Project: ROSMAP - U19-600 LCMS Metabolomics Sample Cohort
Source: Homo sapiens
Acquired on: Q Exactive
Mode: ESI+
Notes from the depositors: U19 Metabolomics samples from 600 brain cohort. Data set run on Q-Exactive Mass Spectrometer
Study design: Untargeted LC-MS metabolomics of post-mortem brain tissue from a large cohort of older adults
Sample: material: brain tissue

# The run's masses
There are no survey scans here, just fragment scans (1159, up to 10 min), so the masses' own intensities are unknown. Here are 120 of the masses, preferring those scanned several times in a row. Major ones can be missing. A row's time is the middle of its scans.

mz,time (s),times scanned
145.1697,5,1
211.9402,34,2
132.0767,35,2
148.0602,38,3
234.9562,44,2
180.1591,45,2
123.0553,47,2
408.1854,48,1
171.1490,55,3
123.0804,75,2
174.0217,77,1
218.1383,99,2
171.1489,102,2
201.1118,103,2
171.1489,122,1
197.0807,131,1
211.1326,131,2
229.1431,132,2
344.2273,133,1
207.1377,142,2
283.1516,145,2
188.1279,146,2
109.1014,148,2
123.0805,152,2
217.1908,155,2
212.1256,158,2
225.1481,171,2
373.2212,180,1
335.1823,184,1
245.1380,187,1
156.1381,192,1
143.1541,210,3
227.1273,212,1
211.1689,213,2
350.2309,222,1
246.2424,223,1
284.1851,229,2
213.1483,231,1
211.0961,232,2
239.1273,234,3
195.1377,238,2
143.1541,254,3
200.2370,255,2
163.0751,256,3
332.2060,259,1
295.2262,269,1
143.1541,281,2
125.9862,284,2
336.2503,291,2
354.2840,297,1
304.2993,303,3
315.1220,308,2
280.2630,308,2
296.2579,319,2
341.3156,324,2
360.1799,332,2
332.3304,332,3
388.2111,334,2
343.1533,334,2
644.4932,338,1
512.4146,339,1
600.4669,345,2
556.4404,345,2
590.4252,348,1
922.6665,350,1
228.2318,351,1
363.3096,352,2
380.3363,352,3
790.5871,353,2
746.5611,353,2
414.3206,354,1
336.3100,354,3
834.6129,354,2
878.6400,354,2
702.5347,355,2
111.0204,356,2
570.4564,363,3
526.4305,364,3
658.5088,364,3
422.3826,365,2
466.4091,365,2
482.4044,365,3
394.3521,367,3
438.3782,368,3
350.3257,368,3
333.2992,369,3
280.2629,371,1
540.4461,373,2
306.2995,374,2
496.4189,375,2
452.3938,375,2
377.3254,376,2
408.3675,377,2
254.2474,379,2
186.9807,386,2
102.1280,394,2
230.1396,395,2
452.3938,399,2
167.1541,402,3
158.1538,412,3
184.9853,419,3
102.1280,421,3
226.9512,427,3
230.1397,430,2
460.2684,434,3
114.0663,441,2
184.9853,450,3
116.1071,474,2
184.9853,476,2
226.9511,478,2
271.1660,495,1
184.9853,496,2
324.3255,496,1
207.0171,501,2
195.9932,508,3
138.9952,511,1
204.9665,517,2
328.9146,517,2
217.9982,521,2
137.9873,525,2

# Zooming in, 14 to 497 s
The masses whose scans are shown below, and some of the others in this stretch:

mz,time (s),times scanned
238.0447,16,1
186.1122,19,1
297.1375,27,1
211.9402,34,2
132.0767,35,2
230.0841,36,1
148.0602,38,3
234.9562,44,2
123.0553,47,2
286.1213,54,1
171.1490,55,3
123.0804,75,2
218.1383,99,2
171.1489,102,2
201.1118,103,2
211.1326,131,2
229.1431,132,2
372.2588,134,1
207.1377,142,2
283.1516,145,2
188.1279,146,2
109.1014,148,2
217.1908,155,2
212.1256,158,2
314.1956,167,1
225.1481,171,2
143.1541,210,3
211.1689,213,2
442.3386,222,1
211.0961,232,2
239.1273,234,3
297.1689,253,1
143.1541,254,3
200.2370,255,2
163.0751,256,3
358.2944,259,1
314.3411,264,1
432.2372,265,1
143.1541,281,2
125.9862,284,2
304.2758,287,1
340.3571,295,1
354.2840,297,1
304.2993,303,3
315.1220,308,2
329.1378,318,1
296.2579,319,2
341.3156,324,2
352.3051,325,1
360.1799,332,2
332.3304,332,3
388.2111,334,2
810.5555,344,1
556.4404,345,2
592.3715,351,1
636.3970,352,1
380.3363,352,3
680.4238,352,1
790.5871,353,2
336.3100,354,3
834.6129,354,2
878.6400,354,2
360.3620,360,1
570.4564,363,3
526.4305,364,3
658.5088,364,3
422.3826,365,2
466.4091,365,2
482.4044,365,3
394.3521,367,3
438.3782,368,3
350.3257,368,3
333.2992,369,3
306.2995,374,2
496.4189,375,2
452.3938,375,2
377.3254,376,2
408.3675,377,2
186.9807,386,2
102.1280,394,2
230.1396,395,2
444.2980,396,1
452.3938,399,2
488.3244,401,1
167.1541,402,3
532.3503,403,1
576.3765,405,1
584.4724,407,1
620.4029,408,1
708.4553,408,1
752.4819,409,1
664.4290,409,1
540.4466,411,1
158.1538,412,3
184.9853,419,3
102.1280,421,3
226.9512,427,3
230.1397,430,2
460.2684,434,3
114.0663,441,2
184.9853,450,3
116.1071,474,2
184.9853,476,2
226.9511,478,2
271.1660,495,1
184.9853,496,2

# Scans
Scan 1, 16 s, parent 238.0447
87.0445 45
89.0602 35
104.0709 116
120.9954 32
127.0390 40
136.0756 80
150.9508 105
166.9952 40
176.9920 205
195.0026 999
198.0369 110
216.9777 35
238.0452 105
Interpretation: Tentatively glycerol-3-phosphoethanolamine, NCCOP(=O)(O)OCC(O)CO (C5H14NO6P, [M+Na]+).
Chance of each structure for C5H14NO6P [M+Na]+:
- glycerol-3-phosphoethanolamine, NCCOP(=O)(O)OCC(O)CO 0.53
- none of these 0.47
Peak formulas, by exact mass:
- 87.0445 C4H7O2+
- 104.0709 C4H10NO2+
- 176.9920 C3H7NaO5P+ (C2H7NO lost)
- 195.0026 C3H9NaO6P+ (C2H5N lost)
- 238.0452 C5H14NNaO6P+ (precursor)

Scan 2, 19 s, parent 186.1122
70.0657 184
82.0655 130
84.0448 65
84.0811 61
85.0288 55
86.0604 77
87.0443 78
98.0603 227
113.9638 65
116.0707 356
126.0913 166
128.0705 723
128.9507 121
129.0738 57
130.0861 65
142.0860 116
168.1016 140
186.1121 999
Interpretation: The ion is C9H16NO3+.
Peak formulas, by exact mass:
- 70.0657 C4H8N+
- 82.0655 C5H8N+
- 84.0448 C4H6NO+
- 84.0811 C5H10N+
- 85.0288 C4H5O2+
- 86.0604 C4H8NO+
- 87.0443 C4H7O2+ (C5H9NO lost)
- 98.0603 C5H8NO+ (C4H8O2 lost)
- 116.0707 C5H10NO2+ (C4H6O lost)
- 126.0913 C7H12NO+ (C2H4O2 lost)
- 128.0705 C6H10NO2+ (C3H6O lost)
- 130.0861 C6H12NO2+ (C3H4O lost)
- 142.0860 C7H12NO2+ (C2H4O lost)
- 168.1016 C9H14NO2+ (H2O lost)
- 186.1121 C9H16NO3+ (precursor)

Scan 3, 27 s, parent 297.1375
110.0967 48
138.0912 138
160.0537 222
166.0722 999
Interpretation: Low-mass fragments fit 138.0912 C8H12NO+. No confident formula. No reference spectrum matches.

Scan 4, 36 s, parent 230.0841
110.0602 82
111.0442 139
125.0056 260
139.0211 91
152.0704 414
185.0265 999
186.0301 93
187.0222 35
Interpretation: Best ion formula, uncertain: C10H16NO3S+.
Chance of each structure for C10H15NO3S [M+H]+:
- CN(C)Cc1ccc(CSCC(=O)O)o1 0.32
- none of these 0.68
Peak formulas, by exact mass:
- 110.0602 C6H8NO+
- 111.0442 C6H7O2+
- 125.0056 C6H5OS+
- 139.0211 C7H7OS+ (C3H9NO2 lost)
- 152.0704 C8H10NO2+ (C2H6OS lost)
- 185.0265 C8H9O3S+ (C2H7N lost)

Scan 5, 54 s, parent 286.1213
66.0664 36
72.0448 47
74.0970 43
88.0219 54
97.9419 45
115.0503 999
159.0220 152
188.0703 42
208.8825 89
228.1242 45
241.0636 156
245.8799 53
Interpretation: Best ion formula, uncertain: C12H20N3O3S+.
Peak formulas, by exact mass:
- 72.0448 C3H6NO+
- 74.0970 C4H12N+
- 88.0219 C3H6NS+
- 115.0503 C4H7N2O2+
- 159.0220 C5H7N2O2S+
- 188.0703 C11H10NO2+
- 241.0636 C10H13N2O3S+ (C2H7N lost)

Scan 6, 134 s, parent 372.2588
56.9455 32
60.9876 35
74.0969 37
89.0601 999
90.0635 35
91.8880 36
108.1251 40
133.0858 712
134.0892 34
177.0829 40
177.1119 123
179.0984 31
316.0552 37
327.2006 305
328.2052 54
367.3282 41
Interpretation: Ion C16H38NO8+, likely [M+NH4]+ of C16H34O8; structure open. Likely class: Organooxygen compounds.
Peak formulas, by exact mass:
- 89.0601 C4H9O2+
- 133.0858 C6H13O3+
- 177.1119 C8H17O4+

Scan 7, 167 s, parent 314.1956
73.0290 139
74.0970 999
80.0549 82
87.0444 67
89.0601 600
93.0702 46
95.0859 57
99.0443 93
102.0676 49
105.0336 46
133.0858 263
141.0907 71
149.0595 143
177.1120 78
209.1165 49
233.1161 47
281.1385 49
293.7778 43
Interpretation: The ion is C16H28NO5+.
Peak formulas, by exact mass:
- 73.0290 C3H5O2+
- 87.0444 C4H7O2+
- 89.0601 C4H9O2+
- 93.0702 C7H9+
- 95.0859 C7H11+
- 99.0443 C5H7O2+
- 105.0336 C7H5O+
- 133.0858 C6H13O3+
- 141.0907 C8H13O2+
- 149.0595 C9H9O2+
- 177.1120 C8H17O4+
- 209.1165 C12H17O3+

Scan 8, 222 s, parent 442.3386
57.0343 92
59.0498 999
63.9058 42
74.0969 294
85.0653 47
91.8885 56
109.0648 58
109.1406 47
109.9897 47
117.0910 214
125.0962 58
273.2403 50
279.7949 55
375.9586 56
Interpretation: The ion is C21H48NO8+.
Peak formulas, by exact mass:
- 57.0343 C3H5O+
- 59.0498 C3H7O+
- 85.0653 C5H9O+
- 109.0648 C7H9O+
- 117.0910 C6H13O2+
- 125.0962 C8H13O+

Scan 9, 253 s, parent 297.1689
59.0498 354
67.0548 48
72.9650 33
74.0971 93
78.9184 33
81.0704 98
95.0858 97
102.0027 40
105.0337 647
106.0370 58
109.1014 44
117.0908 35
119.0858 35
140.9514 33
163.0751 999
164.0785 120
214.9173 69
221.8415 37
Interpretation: Ion C16H25O5+, likely [M+H]+ of C16H24O5; structure open.
Peak formulas, by exact mass:
- 59.0498 C3H7O+
- 67.0548 C5H7+
- 81.0704 C6H9+
- 95.0858 C7H11+
- 105.0337 C7H5O+
- 109.1014 C8H13+
- 163.0751 C10H11O2+

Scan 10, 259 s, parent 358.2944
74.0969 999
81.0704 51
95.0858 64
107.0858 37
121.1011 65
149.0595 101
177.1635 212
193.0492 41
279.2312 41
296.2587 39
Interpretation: The ion is C20H40NO4+.
Peak formulas, by exact mass:
- 74.0969 C4H12N+
- 81.0704 C6H9+
- 95.0858 C7H11+
- 121.1011 C9H13+
- 149.0595 C9H9O2+
- 177.1635 C13H21+
- 279.2312 C18H31O2+

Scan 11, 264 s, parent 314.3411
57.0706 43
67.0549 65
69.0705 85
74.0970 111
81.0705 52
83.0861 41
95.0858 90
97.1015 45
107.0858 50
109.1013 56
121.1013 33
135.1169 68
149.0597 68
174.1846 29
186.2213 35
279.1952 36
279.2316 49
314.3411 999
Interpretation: The ion is C20H44NO+.
Peak formulas, by exact mass:
- 57.0706 C4H9+
- 67.0549 C5H7+
- 69.0705 C5H9+
- 74.0970 C4H12N+
- 81.0705 C6H9+
- 83.0861 C6H11+
- 95.0858 C7H11+
- 97.1015 C7H13+
- 109.1013 C8H13+
- 174.1846 C10H24NO+
- 186.2213 C12H28N+
- 314.3411 C20H44NO+ (precursor)

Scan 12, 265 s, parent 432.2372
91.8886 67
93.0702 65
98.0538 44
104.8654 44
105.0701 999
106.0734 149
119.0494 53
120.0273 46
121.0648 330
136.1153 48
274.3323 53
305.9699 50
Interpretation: Ion C24H34NO6+, likely [M+NH4]+ of C24H30O6; structure open.
Peak formulas, by exact mass:
- 93.0702 C7H9+
- 105.0701 C8H9+
- 119.0494 C8H7O+
- 121.0648 C8H9O+

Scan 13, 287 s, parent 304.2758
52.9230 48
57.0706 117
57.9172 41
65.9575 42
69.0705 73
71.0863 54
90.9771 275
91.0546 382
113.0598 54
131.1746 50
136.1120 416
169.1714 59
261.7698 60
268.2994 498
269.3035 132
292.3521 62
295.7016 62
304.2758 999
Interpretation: Best ion formula, uncertain: C18H39ClN+.

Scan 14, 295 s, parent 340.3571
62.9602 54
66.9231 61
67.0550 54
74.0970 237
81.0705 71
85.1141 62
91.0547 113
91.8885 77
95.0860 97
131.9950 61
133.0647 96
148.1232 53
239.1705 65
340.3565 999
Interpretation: Best ion formula, uncertain: C22H46NO+.

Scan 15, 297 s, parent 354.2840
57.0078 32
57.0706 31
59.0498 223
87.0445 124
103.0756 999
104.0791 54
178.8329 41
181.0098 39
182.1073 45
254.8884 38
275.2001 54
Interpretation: Ion C17H40NO6+, likely [M+NH4]+ of C17H36O6; structure open.
Chance of each structure for C17H36O6 [M+NH4]+:
- CCCCOCCOCCOCOCCOCCOCCCC 0.42
- none of these 0.58
Peak formulas, by exact mass:
- 59.0498 C3H7O+
- 87.0445 C4H7O2+
- 103.0756 C5H11O2+

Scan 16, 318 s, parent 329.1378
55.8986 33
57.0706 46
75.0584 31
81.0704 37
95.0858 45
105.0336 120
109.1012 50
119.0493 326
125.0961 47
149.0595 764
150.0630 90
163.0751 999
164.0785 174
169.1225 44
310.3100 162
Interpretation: The ion is C19H21O5+.
Peak formulas, by exact mass:
- 57.0706 C4H9+
- 95.0858 C7H11+
- 105.0336 C7H5O+
- 109.1012 C8H13+
- 119.0493 C8H7O+
- 125.0961 C8H13O+
- 149.0595 C9H9O2+
- 163.0751 C10H11O2+

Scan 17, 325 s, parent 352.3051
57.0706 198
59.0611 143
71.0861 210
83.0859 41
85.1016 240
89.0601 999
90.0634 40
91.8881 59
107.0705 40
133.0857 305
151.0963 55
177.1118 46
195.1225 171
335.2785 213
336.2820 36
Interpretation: Ion C18H42NO5+, likely [M+NH4]+ of C18H38O5; structure open.
Chance of each structure for C18H38O5 [M+NH4]+:
- 2-[2-[2-(2-decoxyethoxy)ethoxy]ethoxy]ethanol, CCCCCCCCCCOCCOCCOCCOCCO 0.37
- 2-[2-[2-[2-(8-methylnonoxy)ethoxy]ethoxy]ethoxy]ethanol, CC(C)CCCCCCCOCCOCCOCCOCCO 0.05
- none of these 0.58
Peak formulas, by exact mass:
- 57.0706 C4H9+
- 71.0861 C5H11+
- 83.0859 C6H11+
- 85.1016 C6H13+
- 107.0705 C4H11O3+
- 151.0963 C6H15O4+
- 195.1225 C8H19O5+
- 335.2785 C18H39O5+ (NH3 lost)

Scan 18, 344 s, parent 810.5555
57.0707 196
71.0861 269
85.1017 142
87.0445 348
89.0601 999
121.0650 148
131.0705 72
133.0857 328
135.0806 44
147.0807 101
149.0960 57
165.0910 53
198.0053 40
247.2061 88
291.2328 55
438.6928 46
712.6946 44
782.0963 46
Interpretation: Ion C41H80NO14+, likely [M+NH4]+ of C41H76O14; structure open. Likely class: Phenol ethers.
Chance of each structure for C41H76O14 [M+NH4]+:
- CCCCCCCCCc1ccc(OCCOCCOCCOCCOCCOCCOCCOCCOCCOCCOCCOCCOCCO)cc1 0.46
- CCCCCCC(C)(C)c1ccc(OCCOCCOCCOCCOCCOCCOCCOCCOCCOCCOCCOCCOCCO)cc1 0.07
- CCC(C)CCC(CC)c1ccc(OCCOCCOCCOCCOCCOCCOCCOCCOCCOCCOCCOCCOCCO)cc1 0.05
- CCCCCC(C)(CC)c1ccc(OCCOCCOCCOCCOCCOCCOCCOCCOCCOCCOCCOCCOCCO)cc1 0.04
- none of these 0.38
Peak formulas, by exact mass:
- 57.0707 C4H9+
- 71.0861 C5H11+
- 85.1017 C6H13+
- 87.0445 C4H7O2+
- 89.0601 C4H9O2+
- 121.0650 C8H9O+
- 131.0705 C6H11O3+
- 133.0857 C6H13O3+
- 135.0806 C9H11O+
- 147.0807 C10H11O+
- 149.0960 C10H13O+
- 165.0910 C10H13O2+
- 247.2061 C17H27O+
- 291.2328 C19H31O2+

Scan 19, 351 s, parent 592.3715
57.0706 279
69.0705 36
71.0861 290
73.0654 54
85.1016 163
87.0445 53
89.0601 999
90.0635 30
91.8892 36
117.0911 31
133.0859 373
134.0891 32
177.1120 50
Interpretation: [M+NH4]+ of C26H54O11S; a weak lead is CCCCCCCCCCCCOCCOCCOCCOCCOCCOCCOCCOS(=O)(=O)O or something close to it.
Peak formulas, by exact mass:
- 57.0706 C4H9+
- 71.0861 C5H11+
- 73.0654 C4H9O+
- 85.1016 C6H13+
- 87.0445 C4H7O2+
- 89.0601 C4H9O2+
- 133.0859 C6H13O3+
- 177.1120 C8H17O4+

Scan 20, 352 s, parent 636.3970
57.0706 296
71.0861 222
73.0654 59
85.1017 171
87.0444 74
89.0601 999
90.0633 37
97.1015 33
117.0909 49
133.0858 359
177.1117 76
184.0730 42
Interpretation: Ion C28H62NO12S+, likely [M+NH4]+ of C28H58O12S; structure open.
Chance of each structure for C28H58O12S [M+NH4]+:
- CCCCCCCCCCCCOCCOCCOCCOCCOCCOCCOCCOCCOS(=O)(=O)O 0.50
- none of these 0.50
Peak formulas, by exact mass:
- 57.0706 C4H9+
- 71.0861 C5H11+
- 73.0654 C4H9O+
- 85.1017 C6H13+
- 87.0444 C4H7O2+
- 89.0601 C4H9O2+
- 117.0909 C6H13O2+
- 133.0858 C6H13O3+
- 177.1117 C8H17O4+

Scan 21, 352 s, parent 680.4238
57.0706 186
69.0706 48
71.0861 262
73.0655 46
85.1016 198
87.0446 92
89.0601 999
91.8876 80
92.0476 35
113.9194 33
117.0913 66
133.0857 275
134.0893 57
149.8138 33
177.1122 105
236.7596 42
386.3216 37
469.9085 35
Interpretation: [M+NH4]+ of C30H62O13S; a weak lead is CCCCCCCCCCCCOCCOCCOCCOCCOCCOCCOCCOCCOCCOS(=O)(=O)O or something close to it. Likely class: Organic sulfuric acids and derivatives.
Peak formulas, by exact mass:
- 57.0706 C4H9+
- 69.0706 C5H9+
- 71.0861 C5H11+
- 73.0655 C4H9O+
- 85.1016 C6H13+
- 87.0446 C4H7O2+
- 89.0601 C4H9O2+
- 117.0913 C6H13O2+
- 133.0857 C6H13O3+
- 177.1122 C8H17O4+

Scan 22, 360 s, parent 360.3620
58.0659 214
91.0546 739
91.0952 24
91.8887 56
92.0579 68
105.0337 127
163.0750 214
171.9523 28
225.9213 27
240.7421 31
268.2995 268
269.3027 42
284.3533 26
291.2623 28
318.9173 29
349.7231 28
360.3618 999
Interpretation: Cetalkonium, CCCCCCCCCCCCCCCC[N+](C)(C)Cc1ccccc1 or a close isomer (C25H46N, [M]+).
Peak formulas, by exact mass:
- 58.0659 C3H8N+
- 91.0546 C7H7+
- 268.2995 C18H38N+ (C7H8 lost)
- 360.3618 C25H46N+ (precursor)

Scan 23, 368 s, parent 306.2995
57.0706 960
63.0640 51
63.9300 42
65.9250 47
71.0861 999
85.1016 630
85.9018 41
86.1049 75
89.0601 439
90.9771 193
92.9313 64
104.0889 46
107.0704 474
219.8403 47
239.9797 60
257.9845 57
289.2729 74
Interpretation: Ion C17H40NO3+, likely [M+NH4]+ of C17H36O3; structure open. Likely class: Organooxygen compounds.
Chance of each structure for C17H36O3 [M+NH4]+:
- 2-(2-tridecoxyethoxy)ethanol, CCCCCCCCCCCCCOCCOCCO 0.16
- none of these 0.84
Peak formulas, by exact mass:
- 57.0706 C4H9+
- 71.0861 C5H11+
- 85.1016 C6H13+
- 107.0704 C4H11O3+

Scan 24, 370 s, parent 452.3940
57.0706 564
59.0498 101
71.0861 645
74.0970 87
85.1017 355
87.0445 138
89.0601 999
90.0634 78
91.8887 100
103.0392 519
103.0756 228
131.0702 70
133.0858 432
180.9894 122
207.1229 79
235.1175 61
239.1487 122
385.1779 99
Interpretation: Ion C24H54NO6+, likely [M+NH4]+ of C24H50O6; structure open.
Chance of each structure for C24H50O6 [M+NH4]+:
- CCCCCCCCCCCCCCOCCOCCOCCOCCOCCO 0.49
- none of these 0.51
Peak formulas, by exact mass:
- 57.0706 C4H9+
- 59.0498 C3H7O+
- 71.0861 C5H11+
- 85.1017 C6H13+
- 87.0445 C4H7O2+
- 103.0392 C4H7O3+
- 103.0756 C5H11O2+
- 131.0702 C6H11O3+
- 207.1229 C9H19O5+
- 239.1487 C10H23O6+

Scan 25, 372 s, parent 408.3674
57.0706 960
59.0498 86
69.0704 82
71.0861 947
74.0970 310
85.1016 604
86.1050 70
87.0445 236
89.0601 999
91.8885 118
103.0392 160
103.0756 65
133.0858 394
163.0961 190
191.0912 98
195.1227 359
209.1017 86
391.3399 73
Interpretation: The ion is C22H50NO5+.
Peak formulas, by exact mass:
- 57.0706 C4H9+
- 59.0498 C3H7O+
- 69.0704 C5H9+
- 71.0861 C5H11+
- 85.1016 C6H13+
- 87.0445 C4H7O2+
- 103.0392 C4H7O3+
- 103.0756 C5H11O2+
- 163.0961 C7H15O4+
- 195.1227 C8H19O5+

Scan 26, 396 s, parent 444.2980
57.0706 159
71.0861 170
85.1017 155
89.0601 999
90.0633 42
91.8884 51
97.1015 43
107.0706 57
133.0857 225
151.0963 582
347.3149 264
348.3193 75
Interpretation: Likely 2-[2-(2-tetradecoxyethoxy)ethoxy]ethyl hydrogen sulfate, CCCCCCCCCCCCCCOCCOCCOCCOS(=O)(=O)O or a close isomer (C20H42O7S, [M+NH4]+).
Peak formulas, by exact mass:
- 57.0706 C4H9+
- 71.0861 C5H11+
- 85.1017 C6H13+
- 89.0601 C4H9O2+
- 97.1015 C7H13+
- 107.0706 C4H11O3+
- 133.0857 C6H13O3+
- 151.0963 C6H15O4+

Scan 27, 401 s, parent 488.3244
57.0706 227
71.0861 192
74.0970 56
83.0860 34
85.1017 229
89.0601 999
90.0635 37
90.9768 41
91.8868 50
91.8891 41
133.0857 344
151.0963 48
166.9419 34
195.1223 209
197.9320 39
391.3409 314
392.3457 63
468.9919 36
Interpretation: [M+NH4]+ of C22H46O8S; a weak lead is CCCCCCCCCCCCCCOCCOCCOCCOCCOS(=O)(=O)O or something close to it. Likely class: Organic sulfuric acids and derivatives.
Peak formulas, by exact mass:
- 57.0706 C4H9+
- 71.0861 C5H11+
- 85.1017 C6H13+
- 89.0601 C4H9O2+
- 133.0857 C6H13O3+
- 151.0963 C6H15O4+
- 195.1223 C8H19O5+

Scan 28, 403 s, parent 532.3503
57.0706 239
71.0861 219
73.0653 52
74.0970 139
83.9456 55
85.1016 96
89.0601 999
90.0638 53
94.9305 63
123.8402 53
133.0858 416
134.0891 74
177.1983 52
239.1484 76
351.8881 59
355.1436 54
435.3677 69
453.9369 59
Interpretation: [M+NH4]+ of C24H50O9S; a weak lead is CCCCCCCCCCCCCCOCCOCCOCCOCCOCCOS(=O)(=O)O or something close to it.
Peak formulas, by exact mass:
- 57.0706 C4H9+
- 71.0861 C5H11+
- 73.0653 C4H9O+
- 85.1016 C6H13+
- 89.0601 C4H9O2+
- 133.0858 C6H13O3+
- 239.1484 C10H23O6+
- 435.3677 C24H51O6+ (H3NO3S lost)

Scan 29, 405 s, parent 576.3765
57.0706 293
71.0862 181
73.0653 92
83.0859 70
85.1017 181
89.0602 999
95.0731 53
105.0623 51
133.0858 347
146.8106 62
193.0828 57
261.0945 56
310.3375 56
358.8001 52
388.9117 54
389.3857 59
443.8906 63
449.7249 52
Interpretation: [M+NH4]+ of C26H54O10S; a weak lead is CCCCCCCCCCCCCCOCCOCCOCCOCCOCCOCCOS(=O)(=O)O or something close to it.
Peak formulas, by exact mass:
- 57.0706 C4H9+
- 71.0862 C5H11+
- 73.0653 C4H9O+
- 83.0859 C6H11+
- 85.1017 C6H13+
- 89.0602 C4H9O2+
- 133.0858 C6H13O3+
- 261.0945 C15H17O2S+

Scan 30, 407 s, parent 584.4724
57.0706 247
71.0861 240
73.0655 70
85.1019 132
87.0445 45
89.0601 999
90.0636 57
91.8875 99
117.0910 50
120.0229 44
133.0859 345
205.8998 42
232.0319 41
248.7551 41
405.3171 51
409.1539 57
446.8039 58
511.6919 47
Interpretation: [M+NH4]+ of C30H62O9; a weak lead is CCCCCCCCCCCCCCOCCOCCOCCOCCOCCOCCOCCOCCO or something close to it.
Peak formulas, by exact mass:
- 57.0706 C4H9+
- 71.0861 C5H11+
- 73.0655 C4H9O+
- 85.1019 C6H13+
- 87.0445 C4H7O2+
- 89.0601 C4H9O2+
- 117.0910 C6H13O2+
- 133.0859 C6H13O3+

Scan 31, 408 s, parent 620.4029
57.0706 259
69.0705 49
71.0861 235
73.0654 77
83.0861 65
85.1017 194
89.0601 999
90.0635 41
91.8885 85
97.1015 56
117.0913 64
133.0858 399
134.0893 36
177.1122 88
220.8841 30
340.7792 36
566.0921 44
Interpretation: [M+NH4]+ of C28H58O11S; a weak lead is CCCCCCCCCCCCCCOCCOCCOCCOCCOCCOCCOCCOS(=O)(=O)O or something close to it. A better scan would help confirm this.
Peak formulas, by exact mass:
- 57.0706 C4H9+
- 69.0705 C5H9+
- 71.0861 C5H11+
- 73.0654 C4H9O+
- 83.0861 C6H11+
- 85.1017 C6H13+
- 89.0601 C4H9O2+
- 97.1015 C7H13+
- 117.0913 C6H13O2+
- 133.0858 C6H13O3+
- 177.1122 C8H17O4+

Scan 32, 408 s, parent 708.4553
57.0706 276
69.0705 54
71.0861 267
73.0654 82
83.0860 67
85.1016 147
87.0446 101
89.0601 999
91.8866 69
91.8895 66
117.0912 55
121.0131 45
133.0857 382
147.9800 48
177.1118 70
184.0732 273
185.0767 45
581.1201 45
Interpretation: [M+NH4]+ of C32H66O13S; a weak lead is CCCCCCCCCCCCCCOCCOCCOCCOCCOCCOCCOCCOCCOCCOS(=O)(=O)O or something close to it.
Peak formulas, by exact mass:
- 57.0706 C4H9+
- 69.0705 C5H9+
- 71.0861 C5H11+
- 73.0654 C4H9O+
- 83.0860 C6H11+
- 85.1016 C6H13+
- 87.0446 C4H7O2+
- 89.0601 C4H9O2+
- 117.0912 C6H13O2+
- 121.0131 C3H5O5+
- 133.0857 C6H13O3+
- 177.1118 C8H17O4+

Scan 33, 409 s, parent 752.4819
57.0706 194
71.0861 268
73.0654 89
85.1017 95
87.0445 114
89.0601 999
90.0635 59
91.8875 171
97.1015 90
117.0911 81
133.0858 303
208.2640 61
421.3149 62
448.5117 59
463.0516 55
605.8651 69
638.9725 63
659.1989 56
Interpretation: [M+NH4]+ of C34H70O14S; a weak lead is CCCCCCCCCCCCCCOCCOCCOCCOCCOCCOCCOCCOCCOCCOCCOS(=O)(=O)O or something close to it.
Peak formulas, by exact mass:
- 57.0706 C4H9+
- 71.0861 C5H11+
- 73.0654 C4H9O+
- 85.1017 C6H13+
- 87.0445 C4H7O2+
- 89.0601 C4H9O2+
- 97.1015 C7H13+
- 117.0911 C6H13O2+
- 133.0858 C6H13O3+

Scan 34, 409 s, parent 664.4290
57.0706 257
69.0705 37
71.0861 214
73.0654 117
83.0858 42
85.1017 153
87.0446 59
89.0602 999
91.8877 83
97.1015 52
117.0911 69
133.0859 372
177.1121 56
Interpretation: Best ion formula, uncertain: C30H66NO12S+.
Chance of each structure for C30H62O12S [M+NH4]+:
- CCCCCCCCCCCCCCOCCOCCOCCOCCOCCOCCOCCOCCOS(=O)(=O)O 0.45
- none of these 0.55
Peak formulas, by exact mass:
- 57.0706 C4H9+
- 71.0861 C5H11+
- 73.0654 C4H9O+
- 83.0858 C6H11+
- 85.1017 C6H13+
- 87.0446 C4H7O2+
- 89.0602 C4H9O2+
- 97.1015 C7H13+
- 117.0911 C6H13O2+
- 133.0859 C6H13O3+
- 177.1121 C8H17O4+

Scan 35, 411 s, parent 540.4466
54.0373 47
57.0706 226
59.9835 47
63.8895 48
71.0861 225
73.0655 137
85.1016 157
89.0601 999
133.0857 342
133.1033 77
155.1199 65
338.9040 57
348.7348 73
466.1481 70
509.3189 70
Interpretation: [M+NH4]+ of C28H58O8; a weak lead is CCCCCCCCCCCCCCOCCOCCOCCOCCOCCOCCOCCO or something close to it.
Peak formulas, by exact mass:
- 57.0706 C4H9+
- 71.0861 C5H11+
- 73.0655 C4H9O+
- 85.1016 C6H13+

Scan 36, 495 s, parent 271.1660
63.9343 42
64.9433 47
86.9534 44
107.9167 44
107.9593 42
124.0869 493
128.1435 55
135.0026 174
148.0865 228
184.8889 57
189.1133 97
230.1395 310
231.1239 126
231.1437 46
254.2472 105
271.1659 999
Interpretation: The ion is C14H19N6+. This ion alone may not settle the call.
Peak formulas, by exact mass:
- 124.0869 C6H10N3+
- 148.0865 C8H10N3+
- 189.1133 C10H13N4+ (C4H6N2 lost)
- 230.1395 C12H16N5+ (C2H3N lost)
- 271.1659 C14H19N6+ (precursor)

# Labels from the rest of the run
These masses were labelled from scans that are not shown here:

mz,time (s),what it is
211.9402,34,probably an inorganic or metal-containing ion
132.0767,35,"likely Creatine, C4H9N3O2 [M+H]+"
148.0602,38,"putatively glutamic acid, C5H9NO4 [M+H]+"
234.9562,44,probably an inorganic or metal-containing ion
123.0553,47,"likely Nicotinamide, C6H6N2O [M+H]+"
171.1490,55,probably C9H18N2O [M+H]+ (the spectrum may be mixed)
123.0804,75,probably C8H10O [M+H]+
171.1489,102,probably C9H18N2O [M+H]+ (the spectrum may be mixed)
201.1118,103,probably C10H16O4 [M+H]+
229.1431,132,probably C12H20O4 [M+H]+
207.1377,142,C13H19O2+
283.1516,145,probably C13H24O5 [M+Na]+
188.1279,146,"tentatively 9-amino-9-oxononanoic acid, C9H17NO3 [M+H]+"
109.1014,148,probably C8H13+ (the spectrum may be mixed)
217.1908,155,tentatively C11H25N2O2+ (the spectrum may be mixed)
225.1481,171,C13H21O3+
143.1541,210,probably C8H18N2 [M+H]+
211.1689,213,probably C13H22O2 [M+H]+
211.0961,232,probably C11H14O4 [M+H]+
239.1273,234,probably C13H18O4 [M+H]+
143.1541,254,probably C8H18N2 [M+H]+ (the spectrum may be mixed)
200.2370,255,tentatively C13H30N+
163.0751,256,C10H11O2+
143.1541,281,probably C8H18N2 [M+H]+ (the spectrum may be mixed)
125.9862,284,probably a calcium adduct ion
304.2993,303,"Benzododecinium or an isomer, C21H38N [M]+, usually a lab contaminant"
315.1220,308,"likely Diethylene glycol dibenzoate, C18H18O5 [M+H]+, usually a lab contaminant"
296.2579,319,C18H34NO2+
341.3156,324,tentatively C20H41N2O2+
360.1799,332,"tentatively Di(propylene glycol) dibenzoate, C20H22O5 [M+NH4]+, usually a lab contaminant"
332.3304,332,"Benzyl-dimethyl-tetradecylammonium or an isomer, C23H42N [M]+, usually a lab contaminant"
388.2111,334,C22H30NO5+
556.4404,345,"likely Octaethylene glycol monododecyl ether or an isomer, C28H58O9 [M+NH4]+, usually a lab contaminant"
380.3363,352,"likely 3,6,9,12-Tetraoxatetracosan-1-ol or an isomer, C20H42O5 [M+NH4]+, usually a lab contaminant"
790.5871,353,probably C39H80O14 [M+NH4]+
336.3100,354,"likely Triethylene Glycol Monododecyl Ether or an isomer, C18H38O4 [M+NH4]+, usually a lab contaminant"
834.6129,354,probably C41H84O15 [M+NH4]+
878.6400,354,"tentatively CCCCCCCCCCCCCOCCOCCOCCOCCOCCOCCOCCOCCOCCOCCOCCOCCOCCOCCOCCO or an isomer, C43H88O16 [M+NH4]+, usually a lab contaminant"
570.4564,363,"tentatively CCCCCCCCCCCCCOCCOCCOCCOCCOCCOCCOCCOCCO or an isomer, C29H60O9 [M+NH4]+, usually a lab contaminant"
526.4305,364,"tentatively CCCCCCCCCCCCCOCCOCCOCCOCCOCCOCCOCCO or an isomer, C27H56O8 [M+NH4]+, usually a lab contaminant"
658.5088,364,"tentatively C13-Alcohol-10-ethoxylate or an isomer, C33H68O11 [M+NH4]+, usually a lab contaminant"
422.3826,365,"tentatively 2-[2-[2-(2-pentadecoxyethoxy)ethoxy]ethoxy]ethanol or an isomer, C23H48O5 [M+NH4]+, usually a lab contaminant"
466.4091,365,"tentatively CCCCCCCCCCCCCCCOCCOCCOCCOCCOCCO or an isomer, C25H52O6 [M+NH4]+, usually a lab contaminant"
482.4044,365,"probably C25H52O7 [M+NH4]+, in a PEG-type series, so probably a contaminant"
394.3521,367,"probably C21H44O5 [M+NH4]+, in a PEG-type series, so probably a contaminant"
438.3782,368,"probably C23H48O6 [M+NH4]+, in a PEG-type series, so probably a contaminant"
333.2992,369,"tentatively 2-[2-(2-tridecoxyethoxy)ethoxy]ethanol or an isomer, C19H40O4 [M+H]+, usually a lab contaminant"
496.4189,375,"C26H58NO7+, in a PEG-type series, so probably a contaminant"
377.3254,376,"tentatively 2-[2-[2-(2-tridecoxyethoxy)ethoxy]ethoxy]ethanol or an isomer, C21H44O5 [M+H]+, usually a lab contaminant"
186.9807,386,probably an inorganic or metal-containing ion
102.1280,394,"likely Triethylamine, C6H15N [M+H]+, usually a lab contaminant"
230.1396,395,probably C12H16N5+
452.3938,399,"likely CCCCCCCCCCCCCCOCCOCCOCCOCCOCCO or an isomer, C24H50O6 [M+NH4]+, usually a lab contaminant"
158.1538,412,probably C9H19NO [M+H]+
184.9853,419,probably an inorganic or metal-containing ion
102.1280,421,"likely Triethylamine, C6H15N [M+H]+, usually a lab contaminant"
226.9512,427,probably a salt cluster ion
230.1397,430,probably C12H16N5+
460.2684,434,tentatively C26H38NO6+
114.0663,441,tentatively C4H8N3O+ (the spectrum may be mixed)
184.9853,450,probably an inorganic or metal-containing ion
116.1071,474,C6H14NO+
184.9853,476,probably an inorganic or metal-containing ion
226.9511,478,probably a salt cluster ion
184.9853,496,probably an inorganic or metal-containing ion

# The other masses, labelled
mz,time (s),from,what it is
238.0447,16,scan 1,"tentatively glycerol-3-phosphoethanolamine, C5H14NO6P [M+Na]+"
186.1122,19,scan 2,C9H16NO3+
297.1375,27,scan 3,no label
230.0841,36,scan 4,tentatively C10H16NO3S+
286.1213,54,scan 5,tentatively C12H20N3O3S+
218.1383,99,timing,probably [M+NH4]+ of the molecule that gives 201.1118 (C10H16O4)
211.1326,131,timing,probably [M+H-H2O]+ of the molecule that gives 229.1431 (C12H20O4)
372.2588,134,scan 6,probably C16H34O8 [M+NH4]+
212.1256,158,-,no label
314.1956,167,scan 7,C16H28NO5+
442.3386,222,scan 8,C21H48NO8+
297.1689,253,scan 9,probably C16H24O5 [M+H]+
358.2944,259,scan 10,C20H40NO4+
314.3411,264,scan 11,C20H44NO+
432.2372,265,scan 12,probably C24H30O6 [M+NH4]+
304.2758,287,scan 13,tentatively C18H39ClN+
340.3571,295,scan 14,tentatively C22H46NO+
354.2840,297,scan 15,probably C17H36O6 [M+NH4]+
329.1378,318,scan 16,C19H21O5+
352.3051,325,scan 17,probably C18H38O5 [M+NH4]+
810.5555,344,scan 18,"probably C41H76O14 [M+NH4]+, in a PEG-type series, so probably a contaminant"
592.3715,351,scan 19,"tentatively CCCCCCCCCCCCOCCOCCOCCOCCOCCOCCOCCOS(=O)(=O)O or an isomer, C26H54O11S [M+NH4]+, usually a lab contaminant"
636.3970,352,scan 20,probably C28H58O12S [M+NH4]+
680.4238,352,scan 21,"tentatively CCCCCCCCCCCCOCCOCCOCCOCCOCCOCCOCCOCCOCCOS(=O)(=O)O or an isomer, C30H62O13S [M+NH4]+, usually a lab contaminant"
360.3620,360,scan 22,"Cetalkonium or an isomer, C25H46N [M]+, usually a lab contaminant"
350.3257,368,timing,"probably [M+NH4]+ of the molecule that gives 333.2992 (tentatively 2-[2-(2-tridecoxyethoxy)ethoxy]ethanol or an isomer), usually a lab contaminant"
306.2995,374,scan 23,"probably C17H36O3 [M+NH4]+, in a PEG-type series, so probably a contaminant"
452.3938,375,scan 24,"probably C24H50O6 [M+NH4]+, in a PEG-type series, so probably a contaminant"
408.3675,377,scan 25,"C22H50NO5+, in a PEG-type series, so probably a contaminant"
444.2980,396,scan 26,"likely 2-[2-(2-tetradecoxyethoxy)ethoxy]ethyl hydrogen sulfate or an isomer, C20H42O7S [M+NH4]+, usually a lab contaminant"
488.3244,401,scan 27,"tentatively CCCCCCCCCCCCCCOCCOCCOCCOCCOS(=O)(=O)O or an isomer, C22H46O8S [M+NH4]+, usually a lab contaminant"
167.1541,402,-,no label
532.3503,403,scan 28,"tentatively CCCCCCCCCCCCCCOCCOCCOCCOCCOCCOS(=O)(=O)O or an isomer, C24H50O9S [M+NH4]+, usually a lab contaminant"
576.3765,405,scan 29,"tentatively CCCCCCCCCCCCCCOCCOCCOCCOCCOCCOCCOS(=O)(=O)O or an isomer, C26H54O10S [M+NH4]+, usually a lab contaminant"
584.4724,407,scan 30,"tentatively CCCCCCCCCCCCCCOCCOCCOCCOCCOCCOCCOCCOCCO or an isomer, C30H62O9 [M+NH4]+, usually a lab contaminant"
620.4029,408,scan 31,"tentatively CCCCCCCCCCCCCCOCCOCCOCCOCCOCCOCCOCCOS(=O)(=O)O or an isomer, C28H58O11S [M+NH4]+, usually a lab contaminant"
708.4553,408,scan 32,"tentatively CCCCCCCCCCCCCCOCCOCCOCCOCCOCCOCCOCCOCCOCCOS(=O)(=O)O or an isomer, C32H66O13S [M+NH4]+, usually a lab contaminant"
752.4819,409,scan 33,"tentatively CCCCCCCCCCCCCCOCCOCCOCCOCCOCCOCCOCCOCCOCCOCCOS(=O)(=O)O or an isomer, C34H70O14S [M+NH4]+, usually a lab contaminant"
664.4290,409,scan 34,"tentatively C30H66NO12S+, in a PEG-type series, so probably a contaminant"
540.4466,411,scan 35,"tentatively CCCCCCCCCCCCCCOCCOCCOCCOCCOCCOCCOCCO or an isomer, C28H58O8 [M+NH4]+, usually a lab contaminant"
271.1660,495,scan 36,probably C14H19N6+

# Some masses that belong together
- At 103 s, 2 masses probably come from one molecule, C10H16O4: 201.1118 [M+H]+ and 218.1383 [M+NH4]+.
- At 132 s, 2 masses probably come from one molecule, C12H20O4: 229.1431 [M+H]+ and 211.1326 [M+H-H2O]+.
- At 369 s, 2 masses probably come from one molecule, tentatively 2-[2-(2-tridecoxyethoxy)ethoxy]ethanol or an isomer (C19H40O4), usually a lab contaminant: 333.2992 [M+H]+ and 350.3257 [M+NH4]+.